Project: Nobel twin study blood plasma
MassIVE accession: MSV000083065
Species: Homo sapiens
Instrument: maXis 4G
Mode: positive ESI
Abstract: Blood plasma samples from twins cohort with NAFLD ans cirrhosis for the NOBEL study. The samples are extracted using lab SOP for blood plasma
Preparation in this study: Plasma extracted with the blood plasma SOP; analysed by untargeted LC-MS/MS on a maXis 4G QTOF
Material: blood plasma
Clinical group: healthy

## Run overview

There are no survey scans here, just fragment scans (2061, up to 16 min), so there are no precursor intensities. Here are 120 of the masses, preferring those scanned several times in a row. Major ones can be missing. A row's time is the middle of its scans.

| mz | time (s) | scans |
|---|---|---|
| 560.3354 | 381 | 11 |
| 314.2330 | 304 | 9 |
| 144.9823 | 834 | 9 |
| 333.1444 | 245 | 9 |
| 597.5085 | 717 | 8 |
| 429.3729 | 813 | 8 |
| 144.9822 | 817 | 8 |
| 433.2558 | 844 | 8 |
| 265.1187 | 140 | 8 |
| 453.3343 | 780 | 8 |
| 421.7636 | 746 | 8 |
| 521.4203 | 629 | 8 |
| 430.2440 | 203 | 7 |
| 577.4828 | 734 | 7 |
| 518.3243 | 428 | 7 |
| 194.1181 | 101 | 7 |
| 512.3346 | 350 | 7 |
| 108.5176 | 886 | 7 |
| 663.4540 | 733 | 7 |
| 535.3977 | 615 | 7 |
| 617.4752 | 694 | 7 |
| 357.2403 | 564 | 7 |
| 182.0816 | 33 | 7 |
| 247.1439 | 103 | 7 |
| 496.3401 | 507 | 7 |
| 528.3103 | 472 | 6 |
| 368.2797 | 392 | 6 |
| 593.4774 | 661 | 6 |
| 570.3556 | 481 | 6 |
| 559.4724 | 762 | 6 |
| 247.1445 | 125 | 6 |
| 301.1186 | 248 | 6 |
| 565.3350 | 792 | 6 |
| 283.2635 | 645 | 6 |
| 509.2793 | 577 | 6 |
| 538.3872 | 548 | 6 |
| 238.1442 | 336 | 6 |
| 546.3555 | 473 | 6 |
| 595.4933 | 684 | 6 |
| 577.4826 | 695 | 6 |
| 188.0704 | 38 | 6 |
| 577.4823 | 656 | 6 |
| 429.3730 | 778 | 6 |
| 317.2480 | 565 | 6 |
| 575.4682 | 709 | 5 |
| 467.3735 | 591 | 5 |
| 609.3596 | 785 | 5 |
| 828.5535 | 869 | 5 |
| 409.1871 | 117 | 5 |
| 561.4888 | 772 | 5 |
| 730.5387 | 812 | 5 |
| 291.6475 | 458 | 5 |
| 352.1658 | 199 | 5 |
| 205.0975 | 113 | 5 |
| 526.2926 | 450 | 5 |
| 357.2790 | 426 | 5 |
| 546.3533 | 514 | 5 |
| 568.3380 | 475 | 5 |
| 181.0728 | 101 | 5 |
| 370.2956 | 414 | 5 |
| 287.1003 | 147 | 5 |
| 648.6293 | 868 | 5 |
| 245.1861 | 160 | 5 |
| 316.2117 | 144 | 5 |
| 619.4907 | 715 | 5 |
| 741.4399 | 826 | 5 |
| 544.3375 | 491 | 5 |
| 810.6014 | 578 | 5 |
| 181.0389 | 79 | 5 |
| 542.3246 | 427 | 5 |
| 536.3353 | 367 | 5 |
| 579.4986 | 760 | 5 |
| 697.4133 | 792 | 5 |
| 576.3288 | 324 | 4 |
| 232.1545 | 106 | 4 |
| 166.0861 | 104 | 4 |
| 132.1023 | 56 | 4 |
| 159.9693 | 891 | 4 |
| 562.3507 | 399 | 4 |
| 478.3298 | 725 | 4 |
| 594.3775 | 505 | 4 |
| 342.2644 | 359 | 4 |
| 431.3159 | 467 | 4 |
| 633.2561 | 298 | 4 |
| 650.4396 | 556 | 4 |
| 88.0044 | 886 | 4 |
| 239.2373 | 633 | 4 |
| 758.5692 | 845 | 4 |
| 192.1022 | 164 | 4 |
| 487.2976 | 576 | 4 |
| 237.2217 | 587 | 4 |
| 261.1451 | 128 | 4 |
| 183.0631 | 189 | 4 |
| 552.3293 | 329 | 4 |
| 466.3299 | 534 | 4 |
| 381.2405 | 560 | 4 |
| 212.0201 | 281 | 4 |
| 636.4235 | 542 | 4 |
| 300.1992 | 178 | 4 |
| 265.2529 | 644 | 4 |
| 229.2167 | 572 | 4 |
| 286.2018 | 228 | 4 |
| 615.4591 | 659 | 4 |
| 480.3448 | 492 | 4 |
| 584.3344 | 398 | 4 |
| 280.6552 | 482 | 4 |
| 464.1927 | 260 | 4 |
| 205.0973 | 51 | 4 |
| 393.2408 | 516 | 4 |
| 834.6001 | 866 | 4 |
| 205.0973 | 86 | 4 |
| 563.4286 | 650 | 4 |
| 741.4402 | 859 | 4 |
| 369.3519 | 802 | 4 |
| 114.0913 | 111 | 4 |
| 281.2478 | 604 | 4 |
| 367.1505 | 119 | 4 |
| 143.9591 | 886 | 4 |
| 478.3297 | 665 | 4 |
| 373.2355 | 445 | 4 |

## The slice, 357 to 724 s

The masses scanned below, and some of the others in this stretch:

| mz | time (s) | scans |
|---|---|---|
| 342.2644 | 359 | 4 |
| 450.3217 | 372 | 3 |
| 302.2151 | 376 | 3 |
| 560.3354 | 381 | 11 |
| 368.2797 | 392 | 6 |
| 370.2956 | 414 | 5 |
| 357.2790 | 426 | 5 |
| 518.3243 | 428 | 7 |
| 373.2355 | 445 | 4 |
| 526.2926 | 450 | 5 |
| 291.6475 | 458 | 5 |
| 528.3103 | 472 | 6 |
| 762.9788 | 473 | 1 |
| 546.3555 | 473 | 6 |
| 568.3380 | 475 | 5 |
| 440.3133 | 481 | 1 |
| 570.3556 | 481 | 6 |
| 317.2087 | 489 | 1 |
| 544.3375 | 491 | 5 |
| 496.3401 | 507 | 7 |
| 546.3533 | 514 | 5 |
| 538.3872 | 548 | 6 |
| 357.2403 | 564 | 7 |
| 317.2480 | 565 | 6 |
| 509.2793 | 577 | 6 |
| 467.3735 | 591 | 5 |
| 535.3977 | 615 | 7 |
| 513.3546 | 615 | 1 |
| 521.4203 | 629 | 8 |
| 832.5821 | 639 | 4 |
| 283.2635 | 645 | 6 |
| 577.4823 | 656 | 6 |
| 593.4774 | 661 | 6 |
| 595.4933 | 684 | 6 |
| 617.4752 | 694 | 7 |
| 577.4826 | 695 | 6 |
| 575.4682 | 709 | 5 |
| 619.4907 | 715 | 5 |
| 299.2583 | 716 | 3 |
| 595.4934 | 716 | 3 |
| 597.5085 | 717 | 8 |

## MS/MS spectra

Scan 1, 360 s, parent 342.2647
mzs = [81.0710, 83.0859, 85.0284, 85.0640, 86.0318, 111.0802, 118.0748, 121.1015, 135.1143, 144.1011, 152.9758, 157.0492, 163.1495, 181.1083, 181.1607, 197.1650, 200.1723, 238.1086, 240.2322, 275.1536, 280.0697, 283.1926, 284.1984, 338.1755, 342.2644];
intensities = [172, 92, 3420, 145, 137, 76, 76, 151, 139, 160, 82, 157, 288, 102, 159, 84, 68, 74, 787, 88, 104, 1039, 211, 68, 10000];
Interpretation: Fragments are those of a acylcarnitine. Mass fits CAR 12:1, C19H35NO4, as [M+H]+.
Annotated peaks: 342.2644 C19H36NO4+ precursor; 240.2322 C15H30NO+; 157.0492 C7H9O4+; 144.1011 C7H14NO2+; 121.1015 C9H13+; 85.0640 C5H9O+; 85.0284 C4H5O2+

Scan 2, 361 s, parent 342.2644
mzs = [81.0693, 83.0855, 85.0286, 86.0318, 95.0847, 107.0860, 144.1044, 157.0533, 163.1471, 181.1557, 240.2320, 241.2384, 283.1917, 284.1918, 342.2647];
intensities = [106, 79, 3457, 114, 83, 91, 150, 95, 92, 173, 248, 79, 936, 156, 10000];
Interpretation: The ion is C19H36NO4+. Class: Fatty Acyls.
Annotated peaks: 342.2647 C19H36NO4+ precursor; 283.1917 C16H27O4+; 240.2320 C15H30NO+; 85.0286 C4H5O2+

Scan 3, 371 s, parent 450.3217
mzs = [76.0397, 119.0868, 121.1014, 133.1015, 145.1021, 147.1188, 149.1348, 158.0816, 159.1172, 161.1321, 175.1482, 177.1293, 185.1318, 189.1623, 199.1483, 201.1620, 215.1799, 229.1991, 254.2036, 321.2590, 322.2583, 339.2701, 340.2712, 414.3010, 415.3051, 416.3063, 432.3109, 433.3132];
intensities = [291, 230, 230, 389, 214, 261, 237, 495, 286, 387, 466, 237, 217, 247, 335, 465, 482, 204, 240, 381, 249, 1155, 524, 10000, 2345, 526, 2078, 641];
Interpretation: Neutral formula C26H43NO5 ([M+H]+); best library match Glycoursodeoxycholic acid, SMILES CC(CCC(=O)NCC(=O)O)C1CCC2C3C(O)CC4CC(O)CCC4(C)C3CCC12C.
Annotated peaks: 432.3109 C26H42NO4+; 414.3010 C26H40NO3+; 322.2583 C16H36NO5+; 321.2590 C24H33+; 215.1799 C16H23+; 199.1483 C15H19+; 185.1318 C14H17+; 175.1482 C13H19+; 161.1321 C12H17+; 158.0816 C7H12NO3+ (*C(C)CCC(=O)NCC(=O)O); 121.1014 C9H13+

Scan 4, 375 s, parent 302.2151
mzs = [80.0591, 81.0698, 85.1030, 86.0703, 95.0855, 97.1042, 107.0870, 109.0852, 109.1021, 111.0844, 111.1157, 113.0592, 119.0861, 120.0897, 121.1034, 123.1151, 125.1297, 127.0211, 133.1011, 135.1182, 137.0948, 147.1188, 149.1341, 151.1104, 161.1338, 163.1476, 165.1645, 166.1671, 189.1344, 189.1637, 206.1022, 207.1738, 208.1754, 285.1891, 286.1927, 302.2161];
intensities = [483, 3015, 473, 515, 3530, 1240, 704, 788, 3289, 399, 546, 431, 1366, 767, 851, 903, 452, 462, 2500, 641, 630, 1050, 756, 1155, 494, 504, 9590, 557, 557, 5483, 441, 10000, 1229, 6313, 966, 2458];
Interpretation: The ion is C16H32NO2S+.
Annotated peaks: 302.2161 C16H32NO2S+ precursor; 285.1891 C16H29O2S+; 207.1738 C14H23O+; 189.1637 C14H21+; 165.1645 C12H21+; 163.1476 C12H19+; 133.1011 C10H13+; 127.0211 C6H7OS+; 119.0861 C9H11+; 113.0592 C6H9O2+; 109.1021 C8H13+; 95.0855 C7H11+; 81.0698 C6H9+

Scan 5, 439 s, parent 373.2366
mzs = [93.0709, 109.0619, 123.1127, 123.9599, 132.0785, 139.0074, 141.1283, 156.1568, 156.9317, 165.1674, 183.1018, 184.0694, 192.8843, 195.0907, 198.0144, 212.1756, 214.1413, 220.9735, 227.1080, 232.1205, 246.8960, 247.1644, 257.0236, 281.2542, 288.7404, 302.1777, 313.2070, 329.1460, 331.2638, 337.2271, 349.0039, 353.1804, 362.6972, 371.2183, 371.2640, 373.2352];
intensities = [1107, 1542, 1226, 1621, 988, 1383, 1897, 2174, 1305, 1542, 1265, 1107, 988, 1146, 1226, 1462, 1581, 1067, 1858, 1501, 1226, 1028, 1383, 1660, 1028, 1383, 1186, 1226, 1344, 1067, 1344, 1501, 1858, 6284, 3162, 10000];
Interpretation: Best ion formula, uncertain: C21H34NaO4+. A better scan would help confirm this. Some main peaks are unassigned, so the spectrum may be mixed.

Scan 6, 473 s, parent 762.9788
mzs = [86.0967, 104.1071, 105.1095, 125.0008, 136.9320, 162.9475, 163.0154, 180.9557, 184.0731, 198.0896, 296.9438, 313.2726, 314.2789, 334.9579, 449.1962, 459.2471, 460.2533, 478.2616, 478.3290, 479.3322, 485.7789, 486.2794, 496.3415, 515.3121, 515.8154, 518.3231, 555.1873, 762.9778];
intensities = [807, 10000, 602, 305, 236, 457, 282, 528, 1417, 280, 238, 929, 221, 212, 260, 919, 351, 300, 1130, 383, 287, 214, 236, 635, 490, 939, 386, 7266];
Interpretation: By mass alone: 104.1071 C5H14NO+, 86.0967 C5H12N+. No confident formula. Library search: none.

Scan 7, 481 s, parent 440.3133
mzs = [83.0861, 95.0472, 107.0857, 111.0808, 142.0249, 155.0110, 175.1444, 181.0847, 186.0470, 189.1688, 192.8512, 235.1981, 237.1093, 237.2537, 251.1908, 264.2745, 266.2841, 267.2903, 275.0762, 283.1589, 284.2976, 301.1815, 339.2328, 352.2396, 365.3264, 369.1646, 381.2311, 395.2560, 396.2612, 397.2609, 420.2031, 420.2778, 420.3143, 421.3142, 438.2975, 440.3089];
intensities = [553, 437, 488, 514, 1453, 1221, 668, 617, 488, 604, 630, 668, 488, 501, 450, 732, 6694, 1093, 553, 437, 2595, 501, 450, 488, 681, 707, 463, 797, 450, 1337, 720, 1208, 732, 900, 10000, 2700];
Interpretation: Best ion formula, uncertain: C26H43NNaO3+.

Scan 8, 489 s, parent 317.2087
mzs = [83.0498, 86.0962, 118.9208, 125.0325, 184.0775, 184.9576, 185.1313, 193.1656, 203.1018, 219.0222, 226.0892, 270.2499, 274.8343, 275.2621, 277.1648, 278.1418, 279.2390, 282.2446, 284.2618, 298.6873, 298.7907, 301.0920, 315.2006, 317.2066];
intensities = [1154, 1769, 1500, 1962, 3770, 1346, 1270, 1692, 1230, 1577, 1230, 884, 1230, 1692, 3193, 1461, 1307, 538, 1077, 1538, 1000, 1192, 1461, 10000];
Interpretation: By mass alone: 86.0962 C5H12N+, 83.0498 C5H7O+. No confident formula. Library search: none.

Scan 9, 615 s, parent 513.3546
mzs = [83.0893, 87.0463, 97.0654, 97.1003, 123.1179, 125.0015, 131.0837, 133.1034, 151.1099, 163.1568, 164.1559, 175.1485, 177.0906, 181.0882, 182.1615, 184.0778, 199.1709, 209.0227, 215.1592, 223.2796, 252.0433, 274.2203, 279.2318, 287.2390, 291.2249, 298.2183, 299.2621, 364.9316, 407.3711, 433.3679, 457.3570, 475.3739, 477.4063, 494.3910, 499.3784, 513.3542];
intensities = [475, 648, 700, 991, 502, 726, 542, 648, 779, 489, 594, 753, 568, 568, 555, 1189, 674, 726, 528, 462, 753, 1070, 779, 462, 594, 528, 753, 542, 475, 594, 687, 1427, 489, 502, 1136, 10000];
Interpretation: Best ion formula, uncertain: C30H50NaO5+. A better scan would help confirm this.

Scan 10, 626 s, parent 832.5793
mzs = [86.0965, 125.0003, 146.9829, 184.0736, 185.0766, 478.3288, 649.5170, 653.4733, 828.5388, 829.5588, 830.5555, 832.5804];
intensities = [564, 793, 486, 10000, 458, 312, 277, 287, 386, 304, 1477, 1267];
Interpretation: Best ion formula, uncertain: C46H84NNaO8P+. This ion alone may not settle the call.
Annotated peaks: 832.5804 C46H84NNaO8P+ precursor; 146.9829 C2H5NaO4P+; 86.0965 C5H12N+

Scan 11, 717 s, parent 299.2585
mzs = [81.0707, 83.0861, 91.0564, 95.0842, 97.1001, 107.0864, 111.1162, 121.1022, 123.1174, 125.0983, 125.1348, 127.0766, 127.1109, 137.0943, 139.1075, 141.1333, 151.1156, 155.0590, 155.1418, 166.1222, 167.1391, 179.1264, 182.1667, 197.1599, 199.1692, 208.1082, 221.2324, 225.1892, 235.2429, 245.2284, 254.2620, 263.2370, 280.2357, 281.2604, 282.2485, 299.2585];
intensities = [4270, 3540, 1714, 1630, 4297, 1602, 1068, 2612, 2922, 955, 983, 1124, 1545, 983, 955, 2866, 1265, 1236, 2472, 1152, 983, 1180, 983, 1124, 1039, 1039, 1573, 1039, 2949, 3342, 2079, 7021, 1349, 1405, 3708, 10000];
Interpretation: Best ion formula, uncertain: C18H35O3+.

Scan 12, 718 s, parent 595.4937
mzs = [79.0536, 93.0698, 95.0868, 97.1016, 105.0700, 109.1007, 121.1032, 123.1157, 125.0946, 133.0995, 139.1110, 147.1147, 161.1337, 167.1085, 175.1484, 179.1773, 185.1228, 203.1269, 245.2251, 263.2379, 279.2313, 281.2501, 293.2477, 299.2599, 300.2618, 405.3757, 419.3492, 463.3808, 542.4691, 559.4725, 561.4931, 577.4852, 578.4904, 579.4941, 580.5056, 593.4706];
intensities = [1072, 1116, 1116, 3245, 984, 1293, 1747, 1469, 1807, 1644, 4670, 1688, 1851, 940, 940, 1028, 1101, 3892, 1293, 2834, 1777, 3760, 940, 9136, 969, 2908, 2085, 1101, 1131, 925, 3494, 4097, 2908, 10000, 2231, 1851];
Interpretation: Best ion formula, uncertain: C36H67O6+.

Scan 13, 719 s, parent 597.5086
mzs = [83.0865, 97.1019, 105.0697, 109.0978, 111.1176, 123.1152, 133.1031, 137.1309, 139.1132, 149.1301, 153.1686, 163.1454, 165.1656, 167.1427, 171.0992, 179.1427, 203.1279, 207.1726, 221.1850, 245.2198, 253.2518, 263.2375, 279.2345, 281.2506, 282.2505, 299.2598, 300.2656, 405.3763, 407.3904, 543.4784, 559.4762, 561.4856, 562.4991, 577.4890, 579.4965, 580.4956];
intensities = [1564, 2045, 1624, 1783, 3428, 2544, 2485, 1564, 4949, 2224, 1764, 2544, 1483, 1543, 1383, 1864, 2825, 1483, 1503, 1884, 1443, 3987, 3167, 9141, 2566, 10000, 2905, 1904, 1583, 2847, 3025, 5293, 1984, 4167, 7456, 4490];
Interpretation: The ion is C36H69O6+. A better scan would help confirm this.

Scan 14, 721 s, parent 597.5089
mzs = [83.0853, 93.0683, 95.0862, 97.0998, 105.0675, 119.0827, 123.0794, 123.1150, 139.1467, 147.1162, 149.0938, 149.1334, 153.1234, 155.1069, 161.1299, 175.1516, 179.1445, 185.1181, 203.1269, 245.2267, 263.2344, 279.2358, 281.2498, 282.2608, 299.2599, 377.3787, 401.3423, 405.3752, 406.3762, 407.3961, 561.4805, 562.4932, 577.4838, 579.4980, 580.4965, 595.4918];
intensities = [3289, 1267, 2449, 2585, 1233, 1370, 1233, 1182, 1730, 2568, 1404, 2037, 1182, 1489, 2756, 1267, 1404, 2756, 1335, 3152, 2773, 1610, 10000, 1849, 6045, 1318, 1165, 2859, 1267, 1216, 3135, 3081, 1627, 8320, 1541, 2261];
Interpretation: Best ion formula, uncertain: C36H69O6+.

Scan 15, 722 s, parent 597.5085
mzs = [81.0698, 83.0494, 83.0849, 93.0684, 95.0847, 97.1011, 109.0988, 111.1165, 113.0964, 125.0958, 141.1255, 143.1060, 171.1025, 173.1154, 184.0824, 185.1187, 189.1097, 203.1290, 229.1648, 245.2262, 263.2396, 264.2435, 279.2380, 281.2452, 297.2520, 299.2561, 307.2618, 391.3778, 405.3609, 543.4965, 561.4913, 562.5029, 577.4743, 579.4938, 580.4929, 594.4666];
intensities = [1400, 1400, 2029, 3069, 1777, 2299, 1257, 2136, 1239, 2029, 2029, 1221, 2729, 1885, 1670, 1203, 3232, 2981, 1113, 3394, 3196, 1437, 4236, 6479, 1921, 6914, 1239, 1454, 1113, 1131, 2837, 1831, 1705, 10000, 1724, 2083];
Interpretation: The ion is C36H69O6+. A better scan would help confirm this.

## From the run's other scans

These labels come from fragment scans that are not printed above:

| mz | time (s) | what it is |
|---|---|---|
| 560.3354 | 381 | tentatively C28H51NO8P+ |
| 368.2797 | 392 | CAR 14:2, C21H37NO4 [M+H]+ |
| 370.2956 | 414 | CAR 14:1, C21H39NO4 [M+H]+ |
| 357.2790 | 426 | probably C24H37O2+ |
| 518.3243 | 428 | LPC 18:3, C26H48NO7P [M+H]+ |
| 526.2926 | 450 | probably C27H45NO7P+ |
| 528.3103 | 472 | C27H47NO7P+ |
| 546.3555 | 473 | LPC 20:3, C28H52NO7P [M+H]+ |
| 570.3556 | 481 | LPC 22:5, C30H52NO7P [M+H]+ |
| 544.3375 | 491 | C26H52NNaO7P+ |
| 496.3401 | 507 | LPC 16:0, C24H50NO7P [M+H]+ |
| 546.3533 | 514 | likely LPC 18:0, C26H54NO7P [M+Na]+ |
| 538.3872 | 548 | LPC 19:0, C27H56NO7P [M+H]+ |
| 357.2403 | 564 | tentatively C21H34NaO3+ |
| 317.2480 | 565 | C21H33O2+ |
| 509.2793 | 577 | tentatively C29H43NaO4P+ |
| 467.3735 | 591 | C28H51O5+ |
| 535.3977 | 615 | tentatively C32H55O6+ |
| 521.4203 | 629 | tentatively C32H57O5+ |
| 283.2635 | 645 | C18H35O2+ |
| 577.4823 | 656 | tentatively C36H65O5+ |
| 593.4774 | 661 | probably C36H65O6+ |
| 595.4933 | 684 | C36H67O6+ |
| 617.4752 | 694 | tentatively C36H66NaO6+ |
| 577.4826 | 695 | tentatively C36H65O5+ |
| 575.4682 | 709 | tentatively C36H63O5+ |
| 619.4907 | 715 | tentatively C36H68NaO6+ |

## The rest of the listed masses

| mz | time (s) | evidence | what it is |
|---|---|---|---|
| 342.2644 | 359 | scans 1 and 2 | CAR 12:1, C19H35NO4 [M+H]+ |
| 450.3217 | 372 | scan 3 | putatively Glycoursodeoxycholic acid, C26H43NO5 [M+H]+ |
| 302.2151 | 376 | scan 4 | C16H32NO2S+ |
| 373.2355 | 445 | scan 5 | tentatively C21H34NaO4+ (the spectrum may be mixed) |
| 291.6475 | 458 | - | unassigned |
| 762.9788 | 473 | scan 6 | unassigned |
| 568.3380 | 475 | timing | probably [M+Na]+ of the molecule that gives 546.3555 (LPC 20:3) |
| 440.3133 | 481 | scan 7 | tentatively C26H43NNaO3+ |
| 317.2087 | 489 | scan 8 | unassigned |
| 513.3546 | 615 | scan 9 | tentatively C30H50NaO5+ |
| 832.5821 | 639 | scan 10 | tentatively C46H84NNaO8P+ |
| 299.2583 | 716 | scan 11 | tentatively C18H35O3+ |
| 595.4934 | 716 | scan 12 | tentatively C36H67O6+ |
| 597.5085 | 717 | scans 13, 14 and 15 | probably C36H69O6+ |

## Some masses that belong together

- At 473 s, 2 masses probably come from one molecule, LPC 20:3 (C28H52NO7P): 546.3555 [M+H]+ and 568.3380 [M+Na]+.